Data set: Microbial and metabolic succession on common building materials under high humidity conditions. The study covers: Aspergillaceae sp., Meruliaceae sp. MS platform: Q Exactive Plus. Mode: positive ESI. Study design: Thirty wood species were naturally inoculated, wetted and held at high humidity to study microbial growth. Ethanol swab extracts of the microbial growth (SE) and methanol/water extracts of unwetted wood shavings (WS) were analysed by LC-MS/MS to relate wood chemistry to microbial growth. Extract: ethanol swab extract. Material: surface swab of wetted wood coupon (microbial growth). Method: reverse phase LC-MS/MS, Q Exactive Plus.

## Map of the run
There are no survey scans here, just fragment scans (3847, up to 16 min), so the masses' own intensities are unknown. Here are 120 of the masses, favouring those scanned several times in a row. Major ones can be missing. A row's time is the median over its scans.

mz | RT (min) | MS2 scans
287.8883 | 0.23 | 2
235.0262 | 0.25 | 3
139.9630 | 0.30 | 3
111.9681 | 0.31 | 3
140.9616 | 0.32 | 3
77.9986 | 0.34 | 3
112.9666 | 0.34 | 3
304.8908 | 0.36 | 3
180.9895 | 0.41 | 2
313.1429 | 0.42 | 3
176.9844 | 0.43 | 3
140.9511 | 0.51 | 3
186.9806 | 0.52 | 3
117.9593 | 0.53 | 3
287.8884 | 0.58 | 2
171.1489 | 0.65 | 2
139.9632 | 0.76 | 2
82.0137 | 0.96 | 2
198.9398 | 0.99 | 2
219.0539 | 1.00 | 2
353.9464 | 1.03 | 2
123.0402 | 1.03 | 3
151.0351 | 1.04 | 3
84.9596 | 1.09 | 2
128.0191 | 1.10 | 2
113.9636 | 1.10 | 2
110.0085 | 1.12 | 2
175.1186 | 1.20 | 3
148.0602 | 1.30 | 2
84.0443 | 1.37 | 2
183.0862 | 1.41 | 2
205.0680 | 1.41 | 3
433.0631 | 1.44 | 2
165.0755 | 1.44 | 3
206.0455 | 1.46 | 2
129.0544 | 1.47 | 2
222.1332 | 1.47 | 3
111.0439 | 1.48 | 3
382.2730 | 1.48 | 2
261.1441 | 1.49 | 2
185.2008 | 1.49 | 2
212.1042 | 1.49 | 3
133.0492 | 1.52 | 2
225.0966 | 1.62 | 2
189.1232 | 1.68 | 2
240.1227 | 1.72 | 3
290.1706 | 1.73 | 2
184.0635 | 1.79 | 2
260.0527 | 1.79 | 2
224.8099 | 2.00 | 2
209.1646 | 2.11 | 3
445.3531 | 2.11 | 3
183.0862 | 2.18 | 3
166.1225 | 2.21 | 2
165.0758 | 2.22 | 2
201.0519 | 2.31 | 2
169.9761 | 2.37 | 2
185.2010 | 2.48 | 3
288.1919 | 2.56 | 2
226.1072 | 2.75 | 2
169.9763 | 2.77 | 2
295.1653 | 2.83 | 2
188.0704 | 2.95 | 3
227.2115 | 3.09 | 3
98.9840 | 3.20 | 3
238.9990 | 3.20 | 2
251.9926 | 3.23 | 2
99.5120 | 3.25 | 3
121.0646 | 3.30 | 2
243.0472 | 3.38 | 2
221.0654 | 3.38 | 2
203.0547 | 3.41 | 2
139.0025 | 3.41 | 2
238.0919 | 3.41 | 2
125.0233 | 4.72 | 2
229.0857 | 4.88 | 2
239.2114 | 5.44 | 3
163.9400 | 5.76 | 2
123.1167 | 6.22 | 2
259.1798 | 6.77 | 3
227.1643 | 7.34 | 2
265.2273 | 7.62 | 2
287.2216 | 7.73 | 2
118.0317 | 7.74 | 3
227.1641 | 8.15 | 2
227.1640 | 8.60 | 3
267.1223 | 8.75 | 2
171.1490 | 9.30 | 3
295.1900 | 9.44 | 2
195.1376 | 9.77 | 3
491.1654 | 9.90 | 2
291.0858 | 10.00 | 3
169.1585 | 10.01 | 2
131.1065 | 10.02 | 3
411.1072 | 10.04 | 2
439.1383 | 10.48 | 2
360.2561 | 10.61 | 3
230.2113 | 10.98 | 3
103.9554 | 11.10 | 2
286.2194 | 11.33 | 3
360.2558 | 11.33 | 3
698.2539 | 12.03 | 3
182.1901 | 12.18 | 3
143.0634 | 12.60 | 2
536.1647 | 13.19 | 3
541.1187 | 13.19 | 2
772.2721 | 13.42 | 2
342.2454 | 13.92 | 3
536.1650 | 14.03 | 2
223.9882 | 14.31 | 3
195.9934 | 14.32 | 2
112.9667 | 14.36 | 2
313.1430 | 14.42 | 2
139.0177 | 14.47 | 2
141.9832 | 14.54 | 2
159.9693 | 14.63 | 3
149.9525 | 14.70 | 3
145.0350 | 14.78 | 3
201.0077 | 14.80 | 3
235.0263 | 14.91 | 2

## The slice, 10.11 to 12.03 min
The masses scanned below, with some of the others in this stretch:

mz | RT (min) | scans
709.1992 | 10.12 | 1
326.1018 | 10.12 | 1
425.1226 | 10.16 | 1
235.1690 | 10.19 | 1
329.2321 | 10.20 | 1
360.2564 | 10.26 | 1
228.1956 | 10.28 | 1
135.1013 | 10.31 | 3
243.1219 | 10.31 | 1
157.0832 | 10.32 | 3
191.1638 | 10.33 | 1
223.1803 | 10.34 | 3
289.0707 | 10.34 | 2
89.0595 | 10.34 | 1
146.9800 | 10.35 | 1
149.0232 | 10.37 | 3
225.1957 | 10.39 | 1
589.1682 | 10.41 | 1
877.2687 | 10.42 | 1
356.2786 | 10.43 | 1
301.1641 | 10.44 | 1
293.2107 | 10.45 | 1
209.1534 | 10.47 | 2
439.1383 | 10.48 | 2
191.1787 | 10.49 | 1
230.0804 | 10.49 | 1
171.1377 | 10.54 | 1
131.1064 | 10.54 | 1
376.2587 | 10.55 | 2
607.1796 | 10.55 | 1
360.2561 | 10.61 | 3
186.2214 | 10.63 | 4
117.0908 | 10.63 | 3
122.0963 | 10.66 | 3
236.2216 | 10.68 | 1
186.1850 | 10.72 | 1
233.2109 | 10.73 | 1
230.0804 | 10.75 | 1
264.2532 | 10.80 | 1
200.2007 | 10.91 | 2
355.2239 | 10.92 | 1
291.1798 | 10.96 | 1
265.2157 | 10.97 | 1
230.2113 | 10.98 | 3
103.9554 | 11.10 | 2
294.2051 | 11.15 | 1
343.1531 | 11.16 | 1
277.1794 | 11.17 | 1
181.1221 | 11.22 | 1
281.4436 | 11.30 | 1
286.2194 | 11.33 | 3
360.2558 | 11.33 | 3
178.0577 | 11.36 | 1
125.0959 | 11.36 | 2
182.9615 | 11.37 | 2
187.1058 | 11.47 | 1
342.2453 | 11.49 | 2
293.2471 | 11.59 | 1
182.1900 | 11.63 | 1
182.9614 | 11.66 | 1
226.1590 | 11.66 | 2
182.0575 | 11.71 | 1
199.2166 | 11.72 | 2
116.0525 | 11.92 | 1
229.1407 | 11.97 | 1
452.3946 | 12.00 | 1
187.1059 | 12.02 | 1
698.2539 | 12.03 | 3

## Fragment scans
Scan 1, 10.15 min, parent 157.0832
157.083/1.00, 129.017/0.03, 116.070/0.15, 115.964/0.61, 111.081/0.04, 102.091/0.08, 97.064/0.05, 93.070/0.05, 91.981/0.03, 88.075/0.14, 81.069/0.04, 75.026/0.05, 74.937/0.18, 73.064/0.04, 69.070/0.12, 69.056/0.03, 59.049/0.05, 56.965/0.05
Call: Low-mass fragments fit 116.070 C5H10NO2+, 88.075 C4H10NO+, 59.049 C3H7O+.

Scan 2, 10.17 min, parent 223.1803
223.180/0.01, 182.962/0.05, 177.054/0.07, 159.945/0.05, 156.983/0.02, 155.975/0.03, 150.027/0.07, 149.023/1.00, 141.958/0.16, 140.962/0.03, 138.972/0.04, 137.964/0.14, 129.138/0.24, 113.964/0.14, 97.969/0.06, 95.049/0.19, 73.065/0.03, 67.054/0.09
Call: Ion formula probably C13H23N2O+. The call may need more than this one scan. Much of the strong signal is not assigned to this ion.

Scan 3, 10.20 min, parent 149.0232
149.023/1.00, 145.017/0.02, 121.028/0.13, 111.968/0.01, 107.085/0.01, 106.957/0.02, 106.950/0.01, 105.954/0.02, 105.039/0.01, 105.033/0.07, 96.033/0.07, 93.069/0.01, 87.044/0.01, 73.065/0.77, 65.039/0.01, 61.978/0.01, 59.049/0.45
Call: Mass differences fit CO to 121.028. Composition C8H5O3+; not identified further. Possibly formed in the source.

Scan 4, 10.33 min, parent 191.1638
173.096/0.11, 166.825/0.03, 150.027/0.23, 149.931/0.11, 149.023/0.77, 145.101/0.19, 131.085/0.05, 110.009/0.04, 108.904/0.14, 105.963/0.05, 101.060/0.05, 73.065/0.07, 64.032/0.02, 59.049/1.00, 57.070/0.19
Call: C10H23O3+; most likely C10H22O3 as [M+H]+. No structure assigned. Much of the strong signal is not assigned to this ion.

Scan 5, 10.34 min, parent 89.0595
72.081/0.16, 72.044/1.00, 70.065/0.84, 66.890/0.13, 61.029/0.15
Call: Mass differences fit C2H4 to 61.029. Low-mass fragments fit 61.029 C2H5O2+.

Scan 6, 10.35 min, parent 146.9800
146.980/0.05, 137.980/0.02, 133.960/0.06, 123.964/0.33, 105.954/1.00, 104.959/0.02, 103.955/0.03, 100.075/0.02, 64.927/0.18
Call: Reads as inorganic or metal-containing ion. Confidence 0.80.

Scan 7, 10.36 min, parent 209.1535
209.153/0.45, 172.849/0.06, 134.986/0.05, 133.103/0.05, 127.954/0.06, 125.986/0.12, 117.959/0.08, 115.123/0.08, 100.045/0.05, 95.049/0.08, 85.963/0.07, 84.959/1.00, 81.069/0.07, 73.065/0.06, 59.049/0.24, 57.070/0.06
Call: Composition C13H21O2+; not identified further. A better scan would help confirm this. Much of the strong signal is not assigned to this ion.

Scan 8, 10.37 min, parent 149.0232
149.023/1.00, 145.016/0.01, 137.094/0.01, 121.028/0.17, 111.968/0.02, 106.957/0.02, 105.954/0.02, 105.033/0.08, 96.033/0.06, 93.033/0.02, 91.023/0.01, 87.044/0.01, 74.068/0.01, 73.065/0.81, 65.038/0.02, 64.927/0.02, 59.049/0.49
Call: Mass differences fit CO to 121.028. Composition C8H5O3+; not identified further. Possibly formed in the source.

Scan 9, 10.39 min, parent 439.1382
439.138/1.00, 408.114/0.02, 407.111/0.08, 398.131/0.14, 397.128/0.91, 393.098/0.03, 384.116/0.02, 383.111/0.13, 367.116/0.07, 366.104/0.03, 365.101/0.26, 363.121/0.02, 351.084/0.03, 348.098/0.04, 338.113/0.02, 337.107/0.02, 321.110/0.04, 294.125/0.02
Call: Composition C24H23O8+; not identified further. Confidence 1.00. Likely class: Coumarins and derivatives.

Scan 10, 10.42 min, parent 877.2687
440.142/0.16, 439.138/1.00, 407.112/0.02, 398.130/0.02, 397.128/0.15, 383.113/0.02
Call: C48H45O16+; most likely C24H22O8 as [2M+H]+. No structure assigned. Another ion of the same compound would help confirm this. Confidence 0.85.

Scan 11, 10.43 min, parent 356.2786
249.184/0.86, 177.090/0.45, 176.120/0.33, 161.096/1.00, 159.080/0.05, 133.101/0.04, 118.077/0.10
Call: [M+NH4]+ of C20H34O4; best candidate, uncertain: 1,4-bis(2-tert-butylperoxypropan-2-yl)benzene, CC(C)(C)OOC(C)(C)c1ccc(C(C)(C)OOC(C)(C)C)cc1. Confidence 0.57.
Chance of each structure for C20H34O4 [M+NH4]+: 0.57 1,4-bis(2-tert-butylperoxypropan-2-yl)benzene, CC(C)(C)OOC(C)(C)c1ccc(C(C)(C)OOC(C)(C)C)cc1 | 0.43 not listed

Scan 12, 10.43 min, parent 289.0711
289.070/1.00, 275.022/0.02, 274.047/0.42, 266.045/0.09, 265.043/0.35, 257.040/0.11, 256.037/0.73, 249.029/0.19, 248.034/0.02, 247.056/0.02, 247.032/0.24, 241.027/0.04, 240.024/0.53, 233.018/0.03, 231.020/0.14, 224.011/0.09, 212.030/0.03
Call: C15H13O6+; most likely C15H12O6 as [M+H]+. No structure assigned.

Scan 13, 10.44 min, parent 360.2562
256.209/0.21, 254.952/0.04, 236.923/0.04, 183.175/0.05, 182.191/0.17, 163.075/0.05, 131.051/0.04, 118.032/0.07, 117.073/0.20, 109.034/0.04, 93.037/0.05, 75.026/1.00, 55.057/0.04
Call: Ion formula probably C19H38NO3S+. Another ion of the same compound would help confirm this. Confidence 0.70.

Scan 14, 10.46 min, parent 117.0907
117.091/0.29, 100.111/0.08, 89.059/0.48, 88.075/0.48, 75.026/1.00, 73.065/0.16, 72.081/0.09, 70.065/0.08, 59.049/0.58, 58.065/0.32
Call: Mass differences fit C2H4 to 89.059. Ion formula probably C6H13O2+.

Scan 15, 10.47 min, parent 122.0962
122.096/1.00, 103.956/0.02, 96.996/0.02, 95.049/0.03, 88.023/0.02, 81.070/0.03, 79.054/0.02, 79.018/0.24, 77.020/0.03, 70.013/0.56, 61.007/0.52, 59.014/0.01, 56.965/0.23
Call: Ion formula probably C8H12N+. Another ion of the same compound would help confirm this.

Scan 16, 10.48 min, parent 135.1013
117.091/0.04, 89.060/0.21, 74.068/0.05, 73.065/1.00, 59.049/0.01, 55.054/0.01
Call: Mass differences fit C2H6O to 89.060. [M+H]+ of C6H14O3, probably 2-(2-Ethoxyethoxy)ethanol, CCOCCOCCO. Confidence 0.80. Likely class: Organooxygen compounds.
Chance of each structure for C6H14O3 [M+H]+: 0.80 2-(2-Ethoxyethoxy)ethanol, CCOCCOCCO | 0.20 not listed

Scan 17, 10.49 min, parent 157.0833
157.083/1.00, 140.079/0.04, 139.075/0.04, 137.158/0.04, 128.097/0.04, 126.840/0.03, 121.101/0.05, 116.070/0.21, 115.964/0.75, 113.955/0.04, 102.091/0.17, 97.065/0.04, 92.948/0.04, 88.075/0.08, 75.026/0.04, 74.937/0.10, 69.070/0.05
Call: Low-mass fragments fit 116.070 C5H10NO2+, 88.075 C4H10NO+.

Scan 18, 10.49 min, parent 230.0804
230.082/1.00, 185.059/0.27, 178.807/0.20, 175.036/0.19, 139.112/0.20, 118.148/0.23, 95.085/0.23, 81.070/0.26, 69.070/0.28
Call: Mass differences fit CH3NO to 185.059. Ion formula probably C13H12NO3+. A better scan would help confirm this.

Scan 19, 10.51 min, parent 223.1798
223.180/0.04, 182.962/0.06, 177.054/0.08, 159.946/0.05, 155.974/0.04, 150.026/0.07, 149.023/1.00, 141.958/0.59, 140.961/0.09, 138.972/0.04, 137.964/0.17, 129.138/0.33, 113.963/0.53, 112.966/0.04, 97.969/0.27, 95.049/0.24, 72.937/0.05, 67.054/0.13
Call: Ion formula probably C13H23N2O+. The call may need more than this one scan. Much of the strong signal is not assigned to this ion.

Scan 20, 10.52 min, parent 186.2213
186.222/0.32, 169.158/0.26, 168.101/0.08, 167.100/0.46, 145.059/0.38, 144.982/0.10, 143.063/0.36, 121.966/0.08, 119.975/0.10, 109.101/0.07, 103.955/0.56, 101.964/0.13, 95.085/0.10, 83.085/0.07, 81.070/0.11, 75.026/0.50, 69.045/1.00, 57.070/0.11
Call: Ion formula probably C12H28N+. A better scan would help confirm this. Much of the strong signal is not assigned to this ion.

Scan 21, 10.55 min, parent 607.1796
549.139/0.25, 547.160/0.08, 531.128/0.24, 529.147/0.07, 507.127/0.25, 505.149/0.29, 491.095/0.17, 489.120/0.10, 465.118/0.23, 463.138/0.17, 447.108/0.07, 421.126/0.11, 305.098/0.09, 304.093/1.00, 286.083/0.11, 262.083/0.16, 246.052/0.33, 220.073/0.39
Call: Composition C32H31O12+; not identified further. Confidence 0.98. Likely class: Naphthopyrans.

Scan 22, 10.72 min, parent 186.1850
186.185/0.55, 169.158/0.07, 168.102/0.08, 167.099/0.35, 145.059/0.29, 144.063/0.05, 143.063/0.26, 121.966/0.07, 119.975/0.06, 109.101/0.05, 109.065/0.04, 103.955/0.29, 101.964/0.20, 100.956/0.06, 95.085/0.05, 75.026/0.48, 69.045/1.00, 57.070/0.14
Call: C11H24NO+; most likely C11H20O as [M+NH4]+. No structure assigned. Much of the strong signal is not assigned to this ion.

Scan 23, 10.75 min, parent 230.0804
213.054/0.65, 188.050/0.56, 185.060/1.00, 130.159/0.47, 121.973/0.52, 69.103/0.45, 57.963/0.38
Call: Mass differences fit NH3 to 213.054, CH3NO to 185.060. Ion formula probably C13H12NO3+. A better scan would help confirm this.

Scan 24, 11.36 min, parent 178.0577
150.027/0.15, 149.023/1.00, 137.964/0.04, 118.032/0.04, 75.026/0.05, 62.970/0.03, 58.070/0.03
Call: [M+H-H2O]+ of C10H10O4; best candidate, uncertain: Monoethyl phthalate, CCOC(=O)c1ccccc1C(=O)O. What was isolated is the M+1 isotope of that ion. Confidence 0.68.

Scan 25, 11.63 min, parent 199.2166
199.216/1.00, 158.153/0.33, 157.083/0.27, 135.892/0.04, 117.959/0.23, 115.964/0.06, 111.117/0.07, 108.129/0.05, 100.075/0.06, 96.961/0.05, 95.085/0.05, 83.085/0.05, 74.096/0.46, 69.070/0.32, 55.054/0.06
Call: Composition C12H27N2+; not identified further.

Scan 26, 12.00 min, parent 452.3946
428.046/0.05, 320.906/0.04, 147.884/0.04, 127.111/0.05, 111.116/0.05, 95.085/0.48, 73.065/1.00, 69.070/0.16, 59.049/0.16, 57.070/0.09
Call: Low-mass fragments fit 95.085 C7H11+, 73.065 C4H9O+, 69.070 C5H9+, 59.049 C3H7O+, 57.070 C4H9+.

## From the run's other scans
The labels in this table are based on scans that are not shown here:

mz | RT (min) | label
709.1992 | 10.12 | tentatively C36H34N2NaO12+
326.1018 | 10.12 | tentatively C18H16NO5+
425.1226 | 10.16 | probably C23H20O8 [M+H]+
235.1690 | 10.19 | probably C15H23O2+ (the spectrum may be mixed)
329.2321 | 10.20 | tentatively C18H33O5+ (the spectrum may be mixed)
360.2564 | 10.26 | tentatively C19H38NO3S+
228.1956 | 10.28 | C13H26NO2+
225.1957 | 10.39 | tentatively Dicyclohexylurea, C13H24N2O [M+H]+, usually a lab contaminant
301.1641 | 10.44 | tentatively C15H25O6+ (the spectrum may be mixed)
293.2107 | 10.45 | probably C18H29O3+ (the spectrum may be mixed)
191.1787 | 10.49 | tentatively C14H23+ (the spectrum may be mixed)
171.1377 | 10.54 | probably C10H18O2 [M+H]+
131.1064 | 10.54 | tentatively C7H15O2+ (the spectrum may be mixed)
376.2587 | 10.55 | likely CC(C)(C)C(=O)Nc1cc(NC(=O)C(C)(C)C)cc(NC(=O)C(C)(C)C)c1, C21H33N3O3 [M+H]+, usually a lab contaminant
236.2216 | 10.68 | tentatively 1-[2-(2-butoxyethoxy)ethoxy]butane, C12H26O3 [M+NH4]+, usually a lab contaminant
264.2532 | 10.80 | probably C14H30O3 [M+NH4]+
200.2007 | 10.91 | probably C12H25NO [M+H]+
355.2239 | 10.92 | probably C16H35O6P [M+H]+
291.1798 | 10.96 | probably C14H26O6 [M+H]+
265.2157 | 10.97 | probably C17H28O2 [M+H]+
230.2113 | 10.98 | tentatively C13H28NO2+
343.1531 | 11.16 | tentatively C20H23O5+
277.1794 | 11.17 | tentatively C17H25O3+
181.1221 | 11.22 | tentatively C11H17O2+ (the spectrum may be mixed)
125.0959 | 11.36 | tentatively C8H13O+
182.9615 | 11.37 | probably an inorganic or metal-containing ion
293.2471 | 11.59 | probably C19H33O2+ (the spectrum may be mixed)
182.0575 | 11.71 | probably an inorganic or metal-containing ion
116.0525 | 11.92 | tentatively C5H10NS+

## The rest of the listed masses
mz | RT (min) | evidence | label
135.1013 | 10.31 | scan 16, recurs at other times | likely 2-(2-Ethoxyethoxy)ethanol, C6H14O3 [M+H]+, usually a lab contaminant (perhaps background, or a peak's tail)
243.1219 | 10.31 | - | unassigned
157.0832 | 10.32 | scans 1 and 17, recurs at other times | unassigned (perhaps background, or a peak's tail)
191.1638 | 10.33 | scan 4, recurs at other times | probably C10H22O3 [M+H]+ (the spectrum may be mixed) (perhaps background, or a peak's tail)
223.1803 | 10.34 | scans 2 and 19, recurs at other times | tentatively C13H23N2O+ (the spectrum may be mixed) (perhaps background, or a peak's tail)
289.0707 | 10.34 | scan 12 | probably C15H12O6 [M+H]+
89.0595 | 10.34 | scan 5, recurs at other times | unassigned (perhaps background, or a peak's tail)
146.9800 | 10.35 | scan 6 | probably an inorganic or metal-containing ion
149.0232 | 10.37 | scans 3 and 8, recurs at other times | probably C8H5O3+ (perhaps background, or a peak's tail)
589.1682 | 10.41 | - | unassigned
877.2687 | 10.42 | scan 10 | probably C24H22O8 [2M+H]+
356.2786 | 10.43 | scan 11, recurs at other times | tentatively 1,4-bis(2-tert-butylperoxypropan-2-yl)benzene, C20H34O4 [M+NH4]+, usually a lab contaminant (perhaps background, or a peak's tail)
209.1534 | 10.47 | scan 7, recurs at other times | probably C13H21O2+ (the spectrum may be mixed) (perhaps background, or a peak's tail)
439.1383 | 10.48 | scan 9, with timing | probably [M+H]+ of the molecule that gives 877.2687 (C24H22O8)
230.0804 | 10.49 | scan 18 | tentatively C13H12NO3+
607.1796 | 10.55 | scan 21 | C32H31O12+
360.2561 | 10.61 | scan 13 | tentatively C19H38NO3S+
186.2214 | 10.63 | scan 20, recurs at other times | tentatively C12H28N+ (the spectrum may be mixed) (perhaps background, or a peak's tail)
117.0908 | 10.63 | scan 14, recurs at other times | tentatively C6H13O2+ (perhaps background, or a peak's tail)
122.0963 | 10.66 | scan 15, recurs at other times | tentatively C8H12N+ (perhaps background, or a peak's tail)
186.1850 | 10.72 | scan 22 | probably C11H20O [M+NH4]+ (the spectrum may be mixed)
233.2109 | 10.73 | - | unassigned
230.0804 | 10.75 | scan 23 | tentatively C13H12NO3+
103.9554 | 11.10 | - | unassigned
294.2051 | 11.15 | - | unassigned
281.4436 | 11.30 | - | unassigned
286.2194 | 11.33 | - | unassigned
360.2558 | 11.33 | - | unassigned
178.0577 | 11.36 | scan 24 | perhaps an isotope peak of C10H9O3+
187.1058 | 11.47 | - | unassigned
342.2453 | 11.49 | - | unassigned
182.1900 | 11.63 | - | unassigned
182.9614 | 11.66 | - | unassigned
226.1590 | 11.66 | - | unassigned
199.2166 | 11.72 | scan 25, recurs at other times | probably C12H27N2+ (perhaps background, or a peak's tail)
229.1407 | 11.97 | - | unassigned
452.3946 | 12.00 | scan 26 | unassigned
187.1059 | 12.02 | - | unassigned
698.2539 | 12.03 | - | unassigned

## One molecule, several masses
- At 10.42 min, 2 masses probably come from one molecule, C24H22O8: 877.2687 [2M+H]+ and 439.1383 [M+H]+.